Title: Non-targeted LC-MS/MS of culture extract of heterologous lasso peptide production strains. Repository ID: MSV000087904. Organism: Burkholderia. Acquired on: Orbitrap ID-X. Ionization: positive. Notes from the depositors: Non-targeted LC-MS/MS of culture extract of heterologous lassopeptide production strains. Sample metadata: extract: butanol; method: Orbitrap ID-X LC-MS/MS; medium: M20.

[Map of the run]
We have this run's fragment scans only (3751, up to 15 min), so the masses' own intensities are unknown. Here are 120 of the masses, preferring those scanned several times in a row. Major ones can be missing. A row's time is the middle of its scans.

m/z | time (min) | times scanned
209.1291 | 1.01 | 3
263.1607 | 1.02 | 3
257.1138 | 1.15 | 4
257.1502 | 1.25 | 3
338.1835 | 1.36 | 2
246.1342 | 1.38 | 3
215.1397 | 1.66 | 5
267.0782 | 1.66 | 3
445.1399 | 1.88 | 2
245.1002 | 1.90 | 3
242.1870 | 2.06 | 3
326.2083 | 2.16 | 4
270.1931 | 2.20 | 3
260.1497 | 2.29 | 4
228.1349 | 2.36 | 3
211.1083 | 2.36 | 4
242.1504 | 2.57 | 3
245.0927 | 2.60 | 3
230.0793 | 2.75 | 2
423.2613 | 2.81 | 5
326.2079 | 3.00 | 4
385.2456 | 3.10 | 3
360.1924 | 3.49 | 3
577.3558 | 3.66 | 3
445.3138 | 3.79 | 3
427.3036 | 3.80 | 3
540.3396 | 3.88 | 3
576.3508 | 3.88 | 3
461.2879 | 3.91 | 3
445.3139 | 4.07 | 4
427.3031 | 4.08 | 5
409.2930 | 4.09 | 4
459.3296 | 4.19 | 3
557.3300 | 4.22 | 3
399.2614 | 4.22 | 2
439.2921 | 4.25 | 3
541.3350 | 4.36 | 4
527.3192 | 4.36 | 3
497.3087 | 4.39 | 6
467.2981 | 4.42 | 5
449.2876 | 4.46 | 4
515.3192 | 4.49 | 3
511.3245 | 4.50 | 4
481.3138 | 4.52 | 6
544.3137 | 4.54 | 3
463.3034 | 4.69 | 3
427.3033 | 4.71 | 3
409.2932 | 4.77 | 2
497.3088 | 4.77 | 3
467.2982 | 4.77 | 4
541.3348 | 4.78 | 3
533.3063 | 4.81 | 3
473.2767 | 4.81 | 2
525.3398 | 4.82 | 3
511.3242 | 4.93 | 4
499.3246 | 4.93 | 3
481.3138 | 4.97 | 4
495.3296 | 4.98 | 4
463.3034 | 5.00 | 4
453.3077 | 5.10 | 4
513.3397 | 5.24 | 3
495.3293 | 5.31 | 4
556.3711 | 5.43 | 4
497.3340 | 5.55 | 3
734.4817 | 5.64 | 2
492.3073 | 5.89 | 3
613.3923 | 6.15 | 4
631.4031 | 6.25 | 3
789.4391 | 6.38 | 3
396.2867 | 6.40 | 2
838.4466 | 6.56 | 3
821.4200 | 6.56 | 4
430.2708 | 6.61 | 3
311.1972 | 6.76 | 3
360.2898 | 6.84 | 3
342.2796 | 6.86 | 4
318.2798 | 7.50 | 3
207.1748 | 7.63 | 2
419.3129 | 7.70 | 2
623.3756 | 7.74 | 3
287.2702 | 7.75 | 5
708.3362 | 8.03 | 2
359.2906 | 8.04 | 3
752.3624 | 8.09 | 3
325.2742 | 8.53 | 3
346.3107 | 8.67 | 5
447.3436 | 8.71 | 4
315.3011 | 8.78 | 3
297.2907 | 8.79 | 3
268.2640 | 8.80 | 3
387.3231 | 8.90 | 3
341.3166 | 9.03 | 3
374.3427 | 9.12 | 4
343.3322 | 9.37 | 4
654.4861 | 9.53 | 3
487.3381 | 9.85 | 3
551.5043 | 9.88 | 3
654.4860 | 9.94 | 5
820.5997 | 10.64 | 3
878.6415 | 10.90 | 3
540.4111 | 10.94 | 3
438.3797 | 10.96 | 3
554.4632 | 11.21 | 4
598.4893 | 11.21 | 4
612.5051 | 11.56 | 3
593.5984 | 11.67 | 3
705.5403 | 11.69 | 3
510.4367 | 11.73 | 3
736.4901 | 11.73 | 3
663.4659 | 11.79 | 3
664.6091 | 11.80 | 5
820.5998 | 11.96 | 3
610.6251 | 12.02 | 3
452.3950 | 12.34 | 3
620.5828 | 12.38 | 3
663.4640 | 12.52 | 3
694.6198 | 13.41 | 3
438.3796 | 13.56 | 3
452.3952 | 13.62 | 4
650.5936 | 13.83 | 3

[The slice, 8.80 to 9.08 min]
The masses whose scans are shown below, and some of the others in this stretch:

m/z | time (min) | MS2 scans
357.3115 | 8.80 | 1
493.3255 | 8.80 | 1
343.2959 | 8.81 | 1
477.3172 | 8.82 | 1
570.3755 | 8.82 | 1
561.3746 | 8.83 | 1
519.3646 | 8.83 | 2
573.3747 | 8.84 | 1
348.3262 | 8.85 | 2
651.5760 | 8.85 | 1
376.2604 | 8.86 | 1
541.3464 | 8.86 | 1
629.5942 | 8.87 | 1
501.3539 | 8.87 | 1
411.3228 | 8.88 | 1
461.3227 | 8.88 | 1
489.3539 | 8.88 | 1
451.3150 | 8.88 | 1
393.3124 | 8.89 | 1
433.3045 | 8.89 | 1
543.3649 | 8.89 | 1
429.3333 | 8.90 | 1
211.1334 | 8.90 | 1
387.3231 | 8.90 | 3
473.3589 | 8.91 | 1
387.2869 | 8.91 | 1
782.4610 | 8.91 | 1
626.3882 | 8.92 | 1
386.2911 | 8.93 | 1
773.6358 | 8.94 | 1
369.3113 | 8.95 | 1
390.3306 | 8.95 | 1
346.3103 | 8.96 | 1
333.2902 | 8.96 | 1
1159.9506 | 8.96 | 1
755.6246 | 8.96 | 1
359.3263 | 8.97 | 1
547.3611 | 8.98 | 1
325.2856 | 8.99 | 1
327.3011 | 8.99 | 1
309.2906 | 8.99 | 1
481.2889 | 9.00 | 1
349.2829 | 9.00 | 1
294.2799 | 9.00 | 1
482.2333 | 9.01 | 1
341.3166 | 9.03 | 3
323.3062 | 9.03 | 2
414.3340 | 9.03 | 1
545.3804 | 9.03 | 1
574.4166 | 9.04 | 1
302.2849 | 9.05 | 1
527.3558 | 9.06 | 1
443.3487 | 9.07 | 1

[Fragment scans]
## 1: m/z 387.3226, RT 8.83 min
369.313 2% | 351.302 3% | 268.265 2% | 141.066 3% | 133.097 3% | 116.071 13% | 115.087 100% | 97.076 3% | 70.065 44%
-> [M+H]+ of C21H42N2O4. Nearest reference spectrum 3-hydroxyhexadecanoyl ornithine, CCCCCCCCCCCCCC(O)CC(=O)NC(CCCN)C(=O)O; the fit is partial, so an isomer is as likely. Branching and double-bond position are not determined by this spectrum.
Fragment ions: 351.302 C21H39N2O2+ (loss of 2 H2O) | 133.097 C5H13N2O2+ | 116.071 C5H10NO2+ | 115.087 C5H11N2O+ | 70.065 C4H8N+

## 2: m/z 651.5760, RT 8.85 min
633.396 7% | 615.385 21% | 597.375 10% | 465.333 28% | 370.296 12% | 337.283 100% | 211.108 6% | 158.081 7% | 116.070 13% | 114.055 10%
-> Small ions: 116.070 C5H10NO2+, 114.055 C5H8NO2+. Formula: undetermined. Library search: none.

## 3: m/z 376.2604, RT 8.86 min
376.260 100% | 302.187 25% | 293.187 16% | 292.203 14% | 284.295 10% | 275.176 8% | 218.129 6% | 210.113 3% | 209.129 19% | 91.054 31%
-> The ion is C21H34N3O3+. Estimated probability 0.96.
Fragment ions: 376.260 C21H34N3O3+ (precursor) | 302.187 C17H24N3O2+ (loss of C4H10O) | 293.187 C16H25N2O3+ (loss of C5H9N) | 292.203 C16H26N3O2+ (loss of C5H8O) | 275.176 C16H23N2O2+ | 218.129 C12H16N3O+ | 210.113 C11H16NO3+ | 209.129 C11H17N2O2+ | 91.054 C7H7+

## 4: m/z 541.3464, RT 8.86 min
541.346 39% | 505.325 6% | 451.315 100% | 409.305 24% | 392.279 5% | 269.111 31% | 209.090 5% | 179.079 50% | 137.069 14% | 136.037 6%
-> Ion C26H50N2NaO8+, likely [M+Na]+ of C26H50N2O8; structure open. Another ion of the same compound would help confirm this. Estimated probability 0.82.
Fragment ions: 541.346 C26H50N2NaO8+ (precursor) | 409.305 C21H42N2NaO4+ | 269.111 C10H18N2NaO5+ | 209.090 C8H14N2NaO3+ | 179.079 C7H12N2NaO2+ | 137.069 C5H10N2NaO+ | 136.037 C5H7NNaO2+

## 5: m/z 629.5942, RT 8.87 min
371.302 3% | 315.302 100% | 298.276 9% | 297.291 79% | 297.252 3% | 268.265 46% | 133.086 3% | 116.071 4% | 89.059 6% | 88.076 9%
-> Possibly a dimer of the ion at 315.302. Small ions: 89.059 C4H9O2+, 88.076 C4H10NO+. Formula: undetermined. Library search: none.

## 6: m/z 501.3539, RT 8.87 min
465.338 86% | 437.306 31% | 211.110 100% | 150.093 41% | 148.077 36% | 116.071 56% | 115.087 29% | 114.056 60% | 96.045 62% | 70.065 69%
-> The ion is C26H49N2O7+. Another ion of the same compound would help confirm this.

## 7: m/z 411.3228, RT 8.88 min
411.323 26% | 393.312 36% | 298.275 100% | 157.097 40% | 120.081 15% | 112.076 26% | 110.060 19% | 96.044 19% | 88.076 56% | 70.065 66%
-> The ion is C23H43N2O4+. Estimated probability 0.96.
Fragment ions: 411.323 C23H43N2O4+ (precursor) | 393.312 C23H41N2O3+ (loss of H2O) | 298.275 C18H36NO2+ | 157.097 C7H13N2O2+ | 120.081 C8H10N+ | 112.076 C6H10NO+ | 110.060 C6H8NO+ | 96.044 C5H6NO+ | 88.076 C4H10NO+ | 70.065 C4H8N+

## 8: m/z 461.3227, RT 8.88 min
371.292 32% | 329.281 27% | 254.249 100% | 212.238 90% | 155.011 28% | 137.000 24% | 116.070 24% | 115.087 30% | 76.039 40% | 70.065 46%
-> Precursor loses C5H8O4 to 329.281. Small ions: 116.070 C5H10NO2+, 115.087 C5H11N2O+, 76.039 C2H6NO2+, 70.065 C4H8N+. Candidate ion formulas, none certain: C23H45N2O7+, score 0.37. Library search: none.

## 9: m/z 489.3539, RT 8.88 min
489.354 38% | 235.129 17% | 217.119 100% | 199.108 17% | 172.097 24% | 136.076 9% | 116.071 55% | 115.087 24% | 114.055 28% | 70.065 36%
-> Ion C25H49N2O7+, likely [M+H]+ of C25H48N2O7; structure open. Estimated probability 0.80.
Fragment ions: 489.354 C25H49N2O7+ (precursor) | 235.129 C9H19N2O5+ | 217.119 C9H17N2O4+ | 199.108 C9H15N2O3+ | 172.097 C8H14NO3+ | 136.076 C8H10NO+ | 116.071 C5H10NO2+ | 115.087 C5H11N2O+ | 114.055 C5H8NO2+ | 70.065 C4H8N+

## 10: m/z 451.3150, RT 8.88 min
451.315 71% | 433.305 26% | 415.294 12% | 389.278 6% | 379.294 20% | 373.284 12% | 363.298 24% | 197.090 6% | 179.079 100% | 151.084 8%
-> Ion C23H44N2NaO5+, likely [M+Na]+ of C23H44N2O5; structure open. Estimated probability 0.92. Likely class: Carboxylic acids and derivatives.
Fragment ions: 451.315 C23H44N2NaO5+ (precursor) | 433.305 C23H42N2NaO4+ (loss of H2O) | 389.278 C21H38N2NaO3+ (loss of C2H6O2) | 379.294 C20H40N2NaO3+ (loss of C3H4O2) | 363.298 C20H40N2NaO2+ (loss of C3H4O3) | 197.090 C7H14N2NaO3+ | 179.079 C7H12N2NaO2+ | 151.084 C6H12N2NaO+

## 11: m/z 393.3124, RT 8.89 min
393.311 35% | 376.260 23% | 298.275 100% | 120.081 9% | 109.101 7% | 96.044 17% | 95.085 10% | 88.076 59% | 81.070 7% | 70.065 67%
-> Tentative composition C23H41N2O3+. Estimated probability 0.82.
Fragment ions: 393.311 C23H41N2O3+ (precursor) | 298.275 C18H36NO2+ (loss of C5H5NO) | 120.081 C8H10N+ | 109.101 C8H13+ | 96.044 C5H6NO+ | 95.085 C7H11+ | 88.076 C4H10NO+ | 81.070 C6H9+ | 70.065 C4H8N+

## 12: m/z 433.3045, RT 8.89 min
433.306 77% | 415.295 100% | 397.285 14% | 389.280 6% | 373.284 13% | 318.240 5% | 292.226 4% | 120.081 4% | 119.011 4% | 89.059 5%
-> The ion is C23H42N2NaO4+. Another ion of the same compound would help confirm this. Estimated probability 0.91.
Fragment ions: 433.306 C23H42N2NaO4+ (precursor) | 415.295 C23H40N2NaO3+ (loss of H2O) | 318.240 C18H33NNaO2+ | 120.081 C8H10N+

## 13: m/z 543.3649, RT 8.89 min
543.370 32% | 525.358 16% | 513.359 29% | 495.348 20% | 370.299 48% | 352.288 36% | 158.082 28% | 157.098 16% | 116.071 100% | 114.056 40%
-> Small ions: 116.071 C5H10NO2+, 114.056 C5H8NO2+. Formula: undetermined. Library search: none.

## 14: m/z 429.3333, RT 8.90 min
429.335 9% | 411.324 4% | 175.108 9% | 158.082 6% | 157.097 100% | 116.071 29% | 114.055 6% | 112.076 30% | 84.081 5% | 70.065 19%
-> Appears at about the same time as scan 10, and the two masses fit one molecule, C23H44N2O5, as [M+Na]+ there and [M+H]+ here. The ion is then C23H45N2O5+.
Fragment ions: 429.335 C23H45N2O5+ (precursor) | 175.108 C7H15N2O3+ | 158.082 C7H12NO3+ | 157.097 C7H13N2O2+ | 116.071 C5H10NO2+ | 114.055 C5H8NO2+ | 112.076 C6H10NO+ | 84.081 C5H10N+ | 70.065 C4H8N+

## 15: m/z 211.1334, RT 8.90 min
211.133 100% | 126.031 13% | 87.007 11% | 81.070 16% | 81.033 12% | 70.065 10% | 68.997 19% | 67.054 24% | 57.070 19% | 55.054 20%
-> Small ions: 87.007 C3H3O3+, 81.070 C6H9+, 67.054 C5H7+, 57.070 C4H9+, 55.054 C4H7+. Formula: undetermined. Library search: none.

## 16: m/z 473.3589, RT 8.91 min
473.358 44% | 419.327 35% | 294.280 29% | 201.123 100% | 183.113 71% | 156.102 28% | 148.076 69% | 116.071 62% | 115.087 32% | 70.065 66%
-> Ion C25H49N2O6+, likely [M+H]+ of C25H48N2O6; structure open. Estimated probability 0.85.
Fragment ions: 473.358 C25H49N2O6+ (precursor) | 419.327 C25H43N2O3+ (loss of 3 H2O) | 294.280 C19H36NO+ | 201.123 C9H17N2O3+ | 183.113 C9H15N2O2+ | 156.102 C8H14NO2+ | 148.076 C9H10NO+ | 116.071 C5H10NO2+ | 115.087 C5H11N2O+ | 70.065 C4H8N+

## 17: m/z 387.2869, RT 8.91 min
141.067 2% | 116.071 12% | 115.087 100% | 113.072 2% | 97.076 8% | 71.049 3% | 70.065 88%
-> Tentative composition C20H39N2O5+. Estimated probability 0.57.
Fragment ions: 116.071 C5H10NO2+ | 115.087 C5H11N2O+ | 97.076 C5H9N2+ | 70.065 C4H8N+

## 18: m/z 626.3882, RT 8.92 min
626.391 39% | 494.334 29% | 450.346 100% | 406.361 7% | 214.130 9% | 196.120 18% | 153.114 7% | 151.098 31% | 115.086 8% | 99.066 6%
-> Small ions: 153.114 C7H13N4+, 151.098 C7H11N4+, 115.086 C5H11N2O+, 99.066 C3H7N4+. Formula: undetermined. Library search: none.

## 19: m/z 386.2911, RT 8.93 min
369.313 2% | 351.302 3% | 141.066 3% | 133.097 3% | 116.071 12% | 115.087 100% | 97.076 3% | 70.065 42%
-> Tentative composition C21H40NO5+. Another ion of the same compound would help confirm this. Much of the strong signal is not assigned to this ion.

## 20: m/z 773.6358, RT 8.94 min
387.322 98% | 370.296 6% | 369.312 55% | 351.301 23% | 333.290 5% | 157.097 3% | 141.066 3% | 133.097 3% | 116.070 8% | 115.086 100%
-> Possibly a dimer of the ion at 387.322. Small ions: 116.070 C5H10NO2+, 115.086 C5H11N2O+. Formula: undetermined. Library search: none.

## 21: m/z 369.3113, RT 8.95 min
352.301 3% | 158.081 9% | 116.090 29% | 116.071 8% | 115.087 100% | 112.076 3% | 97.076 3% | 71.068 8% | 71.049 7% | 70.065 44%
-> Appears at about the same time as scan 1, and the two masses fit one molecule, C21H42N2O4, as [M+H]+ there and [M+H-H2O]+ here. The ion is then C21H41N2O3+.
Fragment ions: 158.081 C7H12NO3+ | 116.071 C5H10NO2+ | 115.087 C5H11N2O+ | 71.049 C4H7O+ | 70.065 C4H8N+

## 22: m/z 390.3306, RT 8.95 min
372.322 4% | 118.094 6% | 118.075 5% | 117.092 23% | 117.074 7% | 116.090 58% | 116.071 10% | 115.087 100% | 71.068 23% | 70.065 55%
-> Small ions: 116.071 C5H10NO2+, 115.087 C5H11N2O+, 70.065 C4H8N+. Formula: undetermined. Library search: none.

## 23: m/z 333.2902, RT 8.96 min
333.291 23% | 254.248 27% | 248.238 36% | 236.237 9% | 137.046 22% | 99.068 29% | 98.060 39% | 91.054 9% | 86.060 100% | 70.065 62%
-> Candidate ion formulas, none certain: C21H37N2O+, score 0.87. The first would be C21H36N2O as [M+H]+. If C21H37N2O+: fragment formulas: 254.248 C16H32NO+, 248.238 C17H30N+, 236.237 C16H30N+, 98.060 C5H8NO+, 91.054 C7H7+, 86.060 C4H8NO+, 70.065 C4H8N+. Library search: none.

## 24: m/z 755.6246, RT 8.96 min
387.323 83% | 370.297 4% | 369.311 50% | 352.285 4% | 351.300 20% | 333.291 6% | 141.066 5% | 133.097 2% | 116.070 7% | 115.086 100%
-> Small ions: 116.070 C5H10NO2+, 115.086 C5H11N2O+. Formula: undetermined. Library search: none.

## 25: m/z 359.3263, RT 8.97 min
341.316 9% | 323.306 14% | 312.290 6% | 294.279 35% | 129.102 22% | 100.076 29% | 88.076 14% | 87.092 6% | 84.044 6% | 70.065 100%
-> Tentative composition C20H43N2O3+. Estimated probability 0.68.
Fragment ions: 341.316 C20H41N2O2+ (loss of H2O) | 323.306 C20H39N2O+ (loss of 2 H2O) | 312.290 C19H38NO2+ (loss of CH5NO) | 294.279 C19H36NO+ | 129.102 C6H13N2O+ | 100.076 C5H10NO+ | 88.076 C4H10NO+ | 87.092 C4H11N2+ | 84.044 C4H6NO+ | 70.065 C4H8N+

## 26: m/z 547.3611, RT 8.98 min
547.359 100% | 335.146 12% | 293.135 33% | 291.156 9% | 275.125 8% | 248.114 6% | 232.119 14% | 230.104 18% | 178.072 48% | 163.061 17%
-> Tentative composition C27H56KO8+. Another ion of the same compound would help confirm this.

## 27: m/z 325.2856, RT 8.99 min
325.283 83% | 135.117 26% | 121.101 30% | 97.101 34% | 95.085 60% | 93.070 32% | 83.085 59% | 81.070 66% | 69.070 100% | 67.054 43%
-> The ion is C19H37N2O2+. Estimated probability 0.94.
Fragment ions: 325.283 C19H37N2O2+ (precursor) | 135.117 C10H15+ | 121.101 C9H13+ | 97.101 C7H13+ | 95.085 C7H11+ | 93.070 C7H9+ | 83.085 C6H11+ | 81.070 C6H9+ | 69.070 C5H9+ | 67.054 C5H7+

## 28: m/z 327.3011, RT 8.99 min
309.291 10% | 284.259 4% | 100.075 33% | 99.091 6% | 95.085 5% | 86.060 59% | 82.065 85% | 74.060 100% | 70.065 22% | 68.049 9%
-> Ion C19H39N2O2+, likely [M+H]+ of C19H38N2O2; structure open. Estimated probability 0.86.
Fragment ions: 309.291 C19H37N2O+ (loss of H2O) | 100.075 C5H10NO+ | 99.091 C5H11N2+ | 95.085 C7H11+ | 86.060 C4H8NO+ | 82.065 C5H8N+ | 74.060 C3H8NO+ | 70.065 C4H8N+ | 68.049 C4H6N+

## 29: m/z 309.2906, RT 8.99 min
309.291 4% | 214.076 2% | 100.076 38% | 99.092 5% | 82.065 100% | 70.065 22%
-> Comes out with scan 28, and together they fit one molecule, C19H38N2O2, as [M+H]+ there and [M+H-H2O]+ here. So this ion is probably C19H37N2O+.
Fragment ions: 309.291 C19H37N2O+ (precursor) | 100.076 C5H10NO+ | 99.092 C5H11N2+ | 82.065 C5H8N+ | 70.065 C4H8N+

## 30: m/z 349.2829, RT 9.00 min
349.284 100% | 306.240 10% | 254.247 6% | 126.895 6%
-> Appears at about the same time as scan 28, and together they fit one molecule, C19H38N2O2, as [M+H]+ there and [M+Na]+ here. So this ion is probably C19H38N2NaO2+.
Fragment ions: 349.284 C19H38N2NaO2+ (precursor) | 306.240 C17H33NNaO2+ (loss of C2H5N) | 254.247 C16H32NO+ (loss of C3H6NNaO)

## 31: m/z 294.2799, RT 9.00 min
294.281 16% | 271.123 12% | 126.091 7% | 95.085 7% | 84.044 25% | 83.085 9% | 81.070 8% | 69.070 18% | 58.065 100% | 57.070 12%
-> The ion is C19H36NO+. Estimated probability 0.99.
Fragment ions: 294.281 C19H36NO+ (precursor) | 126.091 C7H12NO+ | 95.085 C7H11+ | 84.044 C4H6NO+ | 83.085 C6H11+ | 81.070 C6H9+ | 69.070 C5H9+ | 58.065 C3H8N+ | 57.070 C4H9+

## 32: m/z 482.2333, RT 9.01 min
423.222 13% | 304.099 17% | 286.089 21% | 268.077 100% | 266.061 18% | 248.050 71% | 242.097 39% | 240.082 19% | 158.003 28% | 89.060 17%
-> Small ions: 89.060 C4H9O2+. Formula: undetermined. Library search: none.

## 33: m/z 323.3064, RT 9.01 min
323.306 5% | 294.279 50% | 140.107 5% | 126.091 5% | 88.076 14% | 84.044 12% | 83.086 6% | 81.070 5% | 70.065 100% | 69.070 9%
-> Tentative composition C20H39N2O+. Another ion of the same compound would help confirm this. Estimated probability 0.76.
Fragment ions: 323.306 C20H39N2O+ (precursor) | 294.279 C19H36NO+ (loss of CH3N) | 140.107 C8H14NO+ | 126.091 C7H12NO+ | 88.076 C4H10NO+ | 84.044 C4H6NO+ | 83.086 C6H11+ | 81.070 C6H9+ | 70.065 C4H8N+ | 69.070 C5H9+

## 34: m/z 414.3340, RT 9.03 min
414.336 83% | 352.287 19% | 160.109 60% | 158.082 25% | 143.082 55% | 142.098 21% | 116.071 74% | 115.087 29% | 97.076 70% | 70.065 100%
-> Candidate ion formulas, none certain: C22H44N3O4+, score 0.88. The first would be C22H43N3O4 as [M+H]+. If C22H44N3O4+: fragment formulas: 160.109 C6H14N3O2+, 158.082 C7H12NO3+, 143.082 C6H11N2O2+, 142.098 C6H12N3O+, 116.071 C5H10NO2+, 115.087 C5H11N2O+, 97.076 C5H9N2+, 70.065 C4H8N+. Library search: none.

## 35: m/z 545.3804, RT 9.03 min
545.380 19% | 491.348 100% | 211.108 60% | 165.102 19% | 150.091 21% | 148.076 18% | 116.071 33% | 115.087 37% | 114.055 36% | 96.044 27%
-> Ion C28H53N2O8+, likely [M+H]+ of C28H52N2O8; structure open. Estimated probability 0.85.
Fragment ions: 545.380 C28H53N2O8+ (precursor) | 491.348 C28H47N2O5+ (loss of 3 H2O) | 211.108 C10H15N2O3+ | 165.102 C9H13N2O+ | 150.091 C9H12NO+ | 148.076 C9H10NO+ | 116.071 C5H10NO2+ | 115.087 C5H11N2O+ | 114.055 C5H8NO2+ | 96.044 C5H6NO+

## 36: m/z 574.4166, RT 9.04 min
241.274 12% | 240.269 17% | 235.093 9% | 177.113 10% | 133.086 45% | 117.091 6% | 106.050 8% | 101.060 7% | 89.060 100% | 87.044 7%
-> Tentatively CCCCCCCOCCOCCOCCOCCOCCOCCOCCOCCOCCOCCO (C27H56O11, [M+NH4]+). Estimated probability 0.50. Likely class: Organooxygen compounds.
Chance of each structure for C27H56O11 [M+NH4]+: CCCCCCCOCCOCCOCCOCCOCCOCCOCCOCCOCCOCCO (50%) | other (50%)
Fragment ions: 240.269 C16H34N+ | 177.113 C8H17O4+ | 133.086 C6H13O3+ | 117.091 C6H13O2+ | 101.060 C5H9O2+ | 89.060 C4H9O2+ | 87.044 C4H7O2+

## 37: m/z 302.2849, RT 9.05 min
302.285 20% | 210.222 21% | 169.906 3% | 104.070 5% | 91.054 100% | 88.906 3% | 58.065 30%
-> Ion C21H36N+, likely [M]+ of C21H36N; structure open. Estimated probability 0.85. Likely class: Benzene and substituted derivatives.
Chance of each structure for C21H36N [M]+: C=CCCCCCCCCCC[N+](C)(C)Cc1ccccc1 (in silico) (23%) | other (77%)
Fragment ions: 302.285 C21H36N+ (precursor) | 210.222 C14H28N+ (loss of C7H8) | 91.054 C7H7+ | 58.065 C3H8N+

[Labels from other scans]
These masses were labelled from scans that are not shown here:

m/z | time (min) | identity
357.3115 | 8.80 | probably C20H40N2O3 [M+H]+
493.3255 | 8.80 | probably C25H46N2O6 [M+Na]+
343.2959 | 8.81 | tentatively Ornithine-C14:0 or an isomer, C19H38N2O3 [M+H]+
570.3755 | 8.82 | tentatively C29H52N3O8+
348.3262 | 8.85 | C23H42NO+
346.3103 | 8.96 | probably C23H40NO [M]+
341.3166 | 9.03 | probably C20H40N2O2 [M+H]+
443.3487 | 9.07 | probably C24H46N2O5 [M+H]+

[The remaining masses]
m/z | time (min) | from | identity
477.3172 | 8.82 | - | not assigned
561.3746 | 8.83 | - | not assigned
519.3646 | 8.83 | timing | probably [M+H]+ of the molecule that gives 541.3464 (C26H50N2O8)
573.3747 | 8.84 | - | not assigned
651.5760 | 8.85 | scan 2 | not assigned
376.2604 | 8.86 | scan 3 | C21H34N3O3+
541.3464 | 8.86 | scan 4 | probably C26H50N2O8 [M+Na]+
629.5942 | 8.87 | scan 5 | not assigned
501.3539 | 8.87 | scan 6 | probably C26H49N2O7+
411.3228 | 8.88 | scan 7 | C23H43N2O4+
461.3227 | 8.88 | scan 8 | not assigned
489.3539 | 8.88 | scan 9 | probably C25H48N2O7 [M+H]+
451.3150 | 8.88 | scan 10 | probably C23H44N2O5 [M+Na]+
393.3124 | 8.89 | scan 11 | tentatively C23H41N2O3+
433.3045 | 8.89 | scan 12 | probably C23H42N2NaO4+
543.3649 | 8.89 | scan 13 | not assigned
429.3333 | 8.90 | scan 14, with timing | probably [M+H]+ of the molecule that gives 451.3150 (C23H44N2O5)
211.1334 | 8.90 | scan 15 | not assigned
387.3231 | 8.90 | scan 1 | tentatively 3-hydroxyhexadecanoyl ornithine or an isomer, C21H42N2O4 [M+H]+
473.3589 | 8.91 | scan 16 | probably C25H48N2O6 [M+H]+
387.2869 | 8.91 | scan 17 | tentatively C20H39N2O5+
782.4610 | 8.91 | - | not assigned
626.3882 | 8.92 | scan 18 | not assigned
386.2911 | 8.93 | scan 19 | tentatively C21H40NO5+ (the spectrum may be mixed)
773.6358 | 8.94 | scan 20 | not assigned
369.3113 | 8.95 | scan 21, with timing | probably [M+H-H2O]+ of the molecule that gives 387.3231 (tentatively 3-hydroxyhexadecanoyl ornithine or an isomer)
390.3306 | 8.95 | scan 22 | not assigned
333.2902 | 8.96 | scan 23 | not assigned
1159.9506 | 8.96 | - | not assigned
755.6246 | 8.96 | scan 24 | not assigned
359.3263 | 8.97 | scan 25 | tentatively C20H43N2O3+
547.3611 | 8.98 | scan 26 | tentatively C27H56KO8+
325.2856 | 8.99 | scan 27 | C19H37N2O2+
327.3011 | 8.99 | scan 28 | probably C19H38N2O2 [M+H]+
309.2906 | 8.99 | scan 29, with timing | probably [M+H-H2O]+ of the molecule that gives 327.3011 (C19H38N2O2)
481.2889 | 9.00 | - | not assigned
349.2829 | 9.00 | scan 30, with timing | probably [M+Na]+ of the molecule that gives 327.3011 (C19H38N2O2)
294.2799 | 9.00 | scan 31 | C19H36NO+
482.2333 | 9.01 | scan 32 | not assigned
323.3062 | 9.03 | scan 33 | tentatively C20H39N2O+
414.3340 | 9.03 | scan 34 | not assigned
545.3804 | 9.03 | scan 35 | probably C28H52N2O8 [M+H]+
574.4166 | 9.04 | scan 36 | tentatively CCCCCCCOCCOCCOCCOCCOCCOCCOCCOCCOCCOCCO, C27H56O11 [M+NH4]+, usually a lab contaminant
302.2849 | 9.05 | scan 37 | probably C21H36N [M]+
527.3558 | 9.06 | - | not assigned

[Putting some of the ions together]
- At 8.86 min, 2 masses probably come from one molecule, C26H50N2O8: 541.3464 [M+Na]+ and 519.3646 [M+H]+.
- At 8.88 min, 2 masses probably come from one molecule, C23H44N2O5: 451.3150 [M+Na]+ and 429.3333 [M+H]+.
- At 8.90 min, 2 masses probably come from one molecule, tentatively 3-hydroxyhexadecanoyl ornithine or an isomer (C21H42N2O4): 387.3231 [M+H]+ and 369.3113 [M+H-H2O]+.
- At 8.99 min, 3 masses probably come from one molecule, C19H38N2O2: 327.3011 [M+H]+, 349.2829 [M+Na]+ and 309.2906 [M+H-H2O]+.